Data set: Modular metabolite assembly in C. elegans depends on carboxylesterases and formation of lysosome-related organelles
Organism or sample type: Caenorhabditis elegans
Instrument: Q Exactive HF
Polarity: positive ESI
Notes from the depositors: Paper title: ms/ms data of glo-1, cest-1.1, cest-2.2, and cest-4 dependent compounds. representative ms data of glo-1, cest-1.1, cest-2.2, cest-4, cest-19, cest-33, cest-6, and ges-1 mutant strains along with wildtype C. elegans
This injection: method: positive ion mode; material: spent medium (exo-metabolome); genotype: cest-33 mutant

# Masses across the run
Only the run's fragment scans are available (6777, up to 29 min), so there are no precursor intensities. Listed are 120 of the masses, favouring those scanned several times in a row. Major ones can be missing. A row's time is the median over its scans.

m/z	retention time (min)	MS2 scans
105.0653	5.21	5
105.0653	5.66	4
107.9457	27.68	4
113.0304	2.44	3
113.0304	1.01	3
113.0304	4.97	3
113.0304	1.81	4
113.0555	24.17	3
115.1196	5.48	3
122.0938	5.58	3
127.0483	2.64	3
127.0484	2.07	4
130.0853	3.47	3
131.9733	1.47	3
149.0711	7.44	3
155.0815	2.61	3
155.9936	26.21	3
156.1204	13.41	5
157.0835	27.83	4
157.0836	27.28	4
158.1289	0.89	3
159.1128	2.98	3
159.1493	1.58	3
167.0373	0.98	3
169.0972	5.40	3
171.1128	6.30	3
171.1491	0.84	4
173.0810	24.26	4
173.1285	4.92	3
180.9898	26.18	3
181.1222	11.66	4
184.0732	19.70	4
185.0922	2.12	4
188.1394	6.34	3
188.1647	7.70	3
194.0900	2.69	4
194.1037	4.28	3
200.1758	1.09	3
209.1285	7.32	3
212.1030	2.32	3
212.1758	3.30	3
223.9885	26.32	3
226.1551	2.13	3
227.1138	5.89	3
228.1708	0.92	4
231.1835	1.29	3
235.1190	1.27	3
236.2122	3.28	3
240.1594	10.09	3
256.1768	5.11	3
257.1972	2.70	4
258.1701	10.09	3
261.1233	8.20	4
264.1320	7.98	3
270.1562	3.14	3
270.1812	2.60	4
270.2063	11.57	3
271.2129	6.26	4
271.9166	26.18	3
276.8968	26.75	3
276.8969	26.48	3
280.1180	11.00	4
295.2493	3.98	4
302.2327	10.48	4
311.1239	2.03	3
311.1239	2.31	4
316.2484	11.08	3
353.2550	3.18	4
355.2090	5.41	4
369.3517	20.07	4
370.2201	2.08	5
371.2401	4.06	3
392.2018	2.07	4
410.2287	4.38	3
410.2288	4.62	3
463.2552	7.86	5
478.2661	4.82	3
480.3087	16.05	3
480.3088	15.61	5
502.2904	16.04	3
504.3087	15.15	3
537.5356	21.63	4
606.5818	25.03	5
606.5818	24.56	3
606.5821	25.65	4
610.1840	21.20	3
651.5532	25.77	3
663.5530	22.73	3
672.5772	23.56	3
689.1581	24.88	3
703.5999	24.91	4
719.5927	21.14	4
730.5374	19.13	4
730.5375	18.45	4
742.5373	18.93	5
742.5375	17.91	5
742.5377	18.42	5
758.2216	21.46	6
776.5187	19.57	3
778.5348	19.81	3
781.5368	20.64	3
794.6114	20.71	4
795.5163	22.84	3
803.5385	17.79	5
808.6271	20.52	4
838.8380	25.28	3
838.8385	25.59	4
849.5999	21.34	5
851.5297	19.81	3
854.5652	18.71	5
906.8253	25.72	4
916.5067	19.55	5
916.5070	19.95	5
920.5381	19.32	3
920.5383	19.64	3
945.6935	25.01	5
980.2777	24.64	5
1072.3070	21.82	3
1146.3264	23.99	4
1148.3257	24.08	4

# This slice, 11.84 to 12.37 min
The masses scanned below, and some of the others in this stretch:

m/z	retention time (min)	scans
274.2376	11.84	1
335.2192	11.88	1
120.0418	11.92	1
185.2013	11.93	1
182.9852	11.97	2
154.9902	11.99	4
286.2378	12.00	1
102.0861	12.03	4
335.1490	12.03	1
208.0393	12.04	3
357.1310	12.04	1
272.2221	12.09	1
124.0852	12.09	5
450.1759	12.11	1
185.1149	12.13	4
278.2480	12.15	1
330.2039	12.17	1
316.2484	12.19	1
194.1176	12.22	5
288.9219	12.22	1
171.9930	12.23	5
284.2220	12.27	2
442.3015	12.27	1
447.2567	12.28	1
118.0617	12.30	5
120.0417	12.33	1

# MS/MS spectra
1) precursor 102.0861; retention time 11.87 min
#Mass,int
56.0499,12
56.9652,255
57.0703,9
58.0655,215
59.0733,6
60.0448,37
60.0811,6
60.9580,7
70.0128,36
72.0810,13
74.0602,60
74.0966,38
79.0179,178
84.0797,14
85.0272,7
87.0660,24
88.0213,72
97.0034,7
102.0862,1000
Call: No formula scored well. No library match.

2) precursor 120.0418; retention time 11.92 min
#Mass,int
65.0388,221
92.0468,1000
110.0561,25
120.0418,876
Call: Tentative composition C5H7NNaO+. Confidence 0.55.
Assigned peaks: m/z 65.0388 C5H5+ (H2NNaO lost) | m/z 92.0468 C4H7NNa+ (CO lost) | m/z 120.0418 C5H7NNaO+ (precursor)

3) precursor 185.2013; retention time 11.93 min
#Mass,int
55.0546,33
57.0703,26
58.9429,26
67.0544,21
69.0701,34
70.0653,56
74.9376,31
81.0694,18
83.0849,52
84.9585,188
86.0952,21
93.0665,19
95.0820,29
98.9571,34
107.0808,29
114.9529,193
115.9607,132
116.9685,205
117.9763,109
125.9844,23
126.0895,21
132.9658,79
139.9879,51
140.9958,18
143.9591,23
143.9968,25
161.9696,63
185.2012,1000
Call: Low-mass fragments fit 83.0849 C6H11+, 70.0653 C4H8N+, 69.0701 C5H9+. Possible markers: 70.0653 (proline immonium). No formula scored well. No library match.

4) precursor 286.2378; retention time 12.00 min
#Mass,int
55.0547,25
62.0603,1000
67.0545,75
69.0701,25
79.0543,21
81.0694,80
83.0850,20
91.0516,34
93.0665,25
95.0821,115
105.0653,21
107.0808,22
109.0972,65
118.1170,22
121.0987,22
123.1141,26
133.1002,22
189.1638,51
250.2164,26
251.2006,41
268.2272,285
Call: C16H32NO3+; most likely C16H31NO3 as [M+H]+. No structure assigned. Confidence 0.97.
Assigned peaks: m/z 62.0603 C2H8NO+ | m/z 67.0545 C5H7+ | m/z 81.0694 C6H9+ | m/z 189.1638 C14H21+ | m/z 251.2006 C16H27O2+ (H2O + NH3 lost)

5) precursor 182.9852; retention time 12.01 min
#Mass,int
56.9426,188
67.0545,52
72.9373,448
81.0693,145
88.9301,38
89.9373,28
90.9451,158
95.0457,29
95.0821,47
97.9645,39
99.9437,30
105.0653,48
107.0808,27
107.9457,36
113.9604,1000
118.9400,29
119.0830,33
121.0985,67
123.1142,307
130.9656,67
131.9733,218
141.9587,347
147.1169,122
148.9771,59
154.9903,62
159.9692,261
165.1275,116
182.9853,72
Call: Likely inorganic or metal-containing ion. Confidence 0.80.

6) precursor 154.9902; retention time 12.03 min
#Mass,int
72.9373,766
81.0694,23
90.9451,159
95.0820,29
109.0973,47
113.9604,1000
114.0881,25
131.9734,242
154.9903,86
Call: Likely inorganic or metal-containing ion. Confidence 0.80.

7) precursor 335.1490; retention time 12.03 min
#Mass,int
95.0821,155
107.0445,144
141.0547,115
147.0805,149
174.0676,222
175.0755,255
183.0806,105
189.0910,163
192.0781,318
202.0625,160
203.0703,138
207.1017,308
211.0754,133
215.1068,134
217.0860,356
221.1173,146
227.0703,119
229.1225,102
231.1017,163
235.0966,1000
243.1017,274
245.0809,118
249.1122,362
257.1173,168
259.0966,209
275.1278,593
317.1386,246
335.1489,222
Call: Ion formula C18H23O6+; adduct and structure open. Confidence 0.99.
Assigned peaks: m/z 141.0547 C7H9O3+ | m/z 147.0805 C10H11O+ | m/z 174.0676 C11H10O2+• | m/z 175.0755 C11H11O2+ | m/z 183.0806 C13H11O+ | m/z 189.0910 C12H13O2+ | m/z 192.0781 C11H12O3+• | m/z 202.0625 C12H10O3+• | m/z 203.0703 C12H11O3+ | m/z 207.1017 C12H15O3+ | m/z 215.1068 C14H15O2+ | m/z 217.0860 C13H13O3+ | m/z 221.1173 C13H17O3+ | m/z 231.1017 C14H15O3+ | m/z 235.0966 C13H15O4+ | m/z 249.1122 C14H17O4+ (C4H6O2 lost) | m/z 335.1489 C18H23O6+ (precursor)

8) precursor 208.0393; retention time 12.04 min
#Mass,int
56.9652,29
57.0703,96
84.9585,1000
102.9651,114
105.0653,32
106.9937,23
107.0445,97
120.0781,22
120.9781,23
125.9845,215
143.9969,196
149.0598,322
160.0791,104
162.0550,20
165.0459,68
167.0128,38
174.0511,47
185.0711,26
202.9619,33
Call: Likely inorganic or metal-containing ion. Confidence 0.80.

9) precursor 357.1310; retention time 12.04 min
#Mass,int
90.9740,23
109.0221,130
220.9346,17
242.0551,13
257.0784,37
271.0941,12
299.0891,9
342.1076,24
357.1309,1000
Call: C18H22NaO6+; most likely C18H22O6 as [M+Na]+. No structure assigned.

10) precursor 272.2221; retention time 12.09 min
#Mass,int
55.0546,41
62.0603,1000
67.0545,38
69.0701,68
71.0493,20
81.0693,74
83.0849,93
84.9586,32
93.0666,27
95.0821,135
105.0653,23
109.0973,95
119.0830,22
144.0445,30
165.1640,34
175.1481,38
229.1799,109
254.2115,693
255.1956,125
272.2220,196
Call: C15H30NO3+; most likely C15H29NO3 as [M+H]+. No structure assigned. Confidence 0.85.
Ranked candidates for C15H29NO3 [M+H]+: CC(=O)CCCCCCCCCCC(=O)NCCO (in silico), p=0.14 | not listed, p=0.86
Assigned peaks: m/z 55.0546 C4H7+ | m/z 62.0603 C2H8NO+ | m/z 69.0701 C5H9+ | m/z 81.0693 C6H9+ | m/z 83.0849 C6H11+ | m/z 229.1799 C13H25O3+ (C2H5N lost) | m/z 254.2115 C15H28NO2+ (H2O lost) | m/z 272.2220 C15H30NO3+ (precursor)

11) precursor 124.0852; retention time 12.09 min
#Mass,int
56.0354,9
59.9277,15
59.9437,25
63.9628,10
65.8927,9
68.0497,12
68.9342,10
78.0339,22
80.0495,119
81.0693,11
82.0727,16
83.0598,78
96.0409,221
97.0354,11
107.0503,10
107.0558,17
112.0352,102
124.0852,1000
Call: Low-mass fragments fit 83.0598 C4H7N2+, 81.0693 C6H9+, 80.0495 C5H6N+, 78.0339 C5H4N+. No formula scored well. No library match.

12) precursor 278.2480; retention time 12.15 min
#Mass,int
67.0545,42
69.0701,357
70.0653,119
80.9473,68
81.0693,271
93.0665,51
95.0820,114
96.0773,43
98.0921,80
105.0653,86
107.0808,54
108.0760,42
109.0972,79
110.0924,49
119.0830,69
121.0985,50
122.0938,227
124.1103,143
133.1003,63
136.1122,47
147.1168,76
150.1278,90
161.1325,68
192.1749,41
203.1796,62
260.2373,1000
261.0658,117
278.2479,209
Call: C18H32NO+; most likely C18H31NO as [M+H]+. No structure assigned.

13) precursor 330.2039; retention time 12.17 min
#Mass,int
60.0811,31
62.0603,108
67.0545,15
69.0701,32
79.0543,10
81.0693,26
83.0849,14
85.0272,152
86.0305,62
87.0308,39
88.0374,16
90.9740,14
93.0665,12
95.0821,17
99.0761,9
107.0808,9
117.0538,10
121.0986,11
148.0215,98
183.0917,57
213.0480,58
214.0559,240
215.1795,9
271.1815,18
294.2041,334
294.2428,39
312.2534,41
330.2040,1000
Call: Low-mass fragments fit 81.0693 C6H9+, 69.0701 C5H9+. No formula scored well. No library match.

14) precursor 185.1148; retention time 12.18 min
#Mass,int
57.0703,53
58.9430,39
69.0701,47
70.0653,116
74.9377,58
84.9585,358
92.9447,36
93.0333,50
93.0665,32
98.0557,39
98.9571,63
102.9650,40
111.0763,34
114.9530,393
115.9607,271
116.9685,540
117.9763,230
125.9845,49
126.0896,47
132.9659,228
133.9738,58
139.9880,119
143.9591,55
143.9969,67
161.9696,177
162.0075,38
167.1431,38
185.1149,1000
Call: Likely inorganic or metal-containing ion. A better scan would help confirm this. Confidence 0.78.

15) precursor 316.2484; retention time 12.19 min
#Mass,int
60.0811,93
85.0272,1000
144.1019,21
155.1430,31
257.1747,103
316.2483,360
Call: Ion formula C17H34NO4+; adduct and structure open. Confidence 1.00. Class: Fatty Acyls.
Assigned peaks: m/z 60.0811 C3H10N+ | m/z 85.0272 C4H5O2+ | m/z 257.1747 C14H25O4+ (C3H9N lost) | m/z 316.2483 C17H34NO4+ (precursor)

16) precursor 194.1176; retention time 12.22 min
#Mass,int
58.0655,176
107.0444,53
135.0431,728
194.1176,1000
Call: Tentatively (4-carboxyphenyl)methyl-trimethylazanium, C[N+](C)(C)Cc1ccc(C(=O)O)cc1 (C11H16NO2, [M]+). Confidence 0.58.
Ranked candidates for C11H16NO2 [M]+: (4-carboxyphenyl)methyl-trimethylazanium, C[N+](C)(C)Cc1ccc(C(=O)O)cc1, p=0.58 | (3-carboxyphenyl)methyl-trimethylazanium, C[N+](C)(C)Cc1cccc(C(=O)O)c1, p=0.06 | not listed, p=0.36
Assigned peaks: m/z 58.0655 C3H8N+ | m/z 135.0431 C8H7O2+ (C3H9N lost) | m/z 194.1176 C11H16NO2+ (precursor)

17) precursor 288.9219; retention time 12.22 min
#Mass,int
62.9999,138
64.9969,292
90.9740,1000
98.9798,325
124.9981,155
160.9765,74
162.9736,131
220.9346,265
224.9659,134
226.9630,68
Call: Likely inorganic or metal-containing ion. Confidence 0.65.

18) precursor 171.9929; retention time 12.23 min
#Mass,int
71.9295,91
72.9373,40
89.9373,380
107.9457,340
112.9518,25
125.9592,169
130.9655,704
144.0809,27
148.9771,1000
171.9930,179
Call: Likely inorganic or metal-containing ion. Confidence 0.80.

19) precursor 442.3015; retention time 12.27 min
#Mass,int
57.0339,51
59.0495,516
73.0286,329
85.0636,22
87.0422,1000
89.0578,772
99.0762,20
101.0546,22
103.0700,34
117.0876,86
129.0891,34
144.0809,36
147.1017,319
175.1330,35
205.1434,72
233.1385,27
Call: Tentative composition C20H44NO9+. The call may need more than this one scan. Some main peaks are unassigned, so the spectrum may be mixed.

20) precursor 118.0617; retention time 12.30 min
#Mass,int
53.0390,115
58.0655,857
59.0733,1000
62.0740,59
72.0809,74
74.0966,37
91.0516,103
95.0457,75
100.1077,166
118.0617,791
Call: Precursor loses HCN to 91.0516. No formula scored well. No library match.

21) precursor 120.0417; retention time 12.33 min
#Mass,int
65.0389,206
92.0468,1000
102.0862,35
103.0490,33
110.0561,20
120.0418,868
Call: Tentative composition C5H7NNaO+. Confidence 0.55.
Assigned peaks: m/z 65.0389 C5H5+ (H2NNaO lost) | m/z 92.0468 C4H7NNa+ (CO lost) | m/z 120.0418 C5H7NNaO+ (precursor)

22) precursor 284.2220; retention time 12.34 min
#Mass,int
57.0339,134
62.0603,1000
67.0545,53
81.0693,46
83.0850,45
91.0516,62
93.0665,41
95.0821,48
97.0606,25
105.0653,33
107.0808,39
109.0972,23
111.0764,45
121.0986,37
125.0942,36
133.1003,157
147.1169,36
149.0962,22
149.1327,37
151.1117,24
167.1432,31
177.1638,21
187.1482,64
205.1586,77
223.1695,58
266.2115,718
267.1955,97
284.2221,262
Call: C16H30NO3+; most likely C16H29NO3 as [M+H]+. No structure assigned. Confidence 0.86. Class: Organonitrogen compounds.
Assigned peaks: m/z 57.0339 C3H5O+ | m/z 62.0603 C2H8NO+ | m/z 67.0545 C5H7+ | m/z 81.0693 C6H9+ | m/z 83.0850 C6H11+ | m/z 133.1003 C10H13+ | m/z 187.1482 C14H19+ | m/z 205.1586 C14H21O+ | m/z 266.2115 C16H28NO2+ (H2O lost) | m/z 284.2221 C16H30NO3+ (precursor)

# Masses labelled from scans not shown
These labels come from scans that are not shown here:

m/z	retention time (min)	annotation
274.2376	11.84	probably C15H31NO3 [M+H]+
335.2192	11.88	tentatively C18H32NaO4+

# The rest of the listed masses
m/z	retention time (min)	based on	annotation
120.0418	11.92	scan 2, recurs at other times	tentatively C5H7NNaO+ (perhaps background, or a peak's tail)
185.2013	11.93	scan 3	unknown
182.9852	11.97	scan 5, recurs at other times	probably an inorganic or metal-containing ion (perhaps background, or a peak's tail)
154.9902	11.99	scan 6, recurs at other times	probably an inorganic or metal-containing ion (perhaps background, or a peak's tail)
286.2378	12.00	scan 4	probably C16H31NO3 [M+H]+
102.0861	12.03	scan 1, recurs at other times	unknown (perhaps background, or a peak's tail)
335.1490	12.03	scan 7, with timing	probably [M+H]+ of the molecule that gives 357.1310 (C18H22O6)
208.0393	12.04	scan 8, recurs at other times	probably an inorganic or metal-containing ion (perhaps background, or a peak's tail)
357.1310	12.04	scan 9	probably C18H22O6 [M+Na]+
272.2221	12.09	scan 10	probably C15H29NO3 [M+H]+
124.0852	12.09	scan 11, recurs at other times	unknown (perhaps background, or a peak's tail)
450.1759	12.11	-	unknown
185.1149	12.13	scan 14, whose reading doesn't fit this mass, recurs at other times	unknown (perhaps background, or a peak's tail)
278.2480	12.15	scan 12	probably C18H31NO [M+H]+
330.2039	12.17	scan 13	unknown
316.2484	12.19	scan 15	C17H34NO4+
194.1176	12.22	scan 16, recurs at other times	tentatively (4-carboxyphenyl)methyl-trimethylazanium, C11H16NO2 [M]+, usually a lab contaminant (perhaps background, or a peak's tail)
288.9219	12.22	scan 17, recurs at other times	probably an inorganic or metal-containing ion (perhaps background, or a peak's tail)
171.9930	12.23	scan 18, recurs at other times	probably an inorganic or metal-containing ion (perhaps background, or a peak's tail)
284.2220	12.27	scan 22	probably C16H29NO3 [M+H]+
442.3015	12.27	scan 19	tentatively C20H44NO9+ (the spectrum may be mixed)
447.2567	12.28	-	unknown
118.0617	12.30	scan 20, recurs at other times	unknown (perhaps background, or a peak's tail)
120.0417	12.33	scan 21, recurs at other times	tentatively C5H7NNaO+ (perhaps background, or a peak's tail)

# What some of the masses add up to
- At 12.04 min, 2 masses probably come from one molecule, C18H22O6: 357.1310 [M+Na]+ and 335.1490 [M+H]+.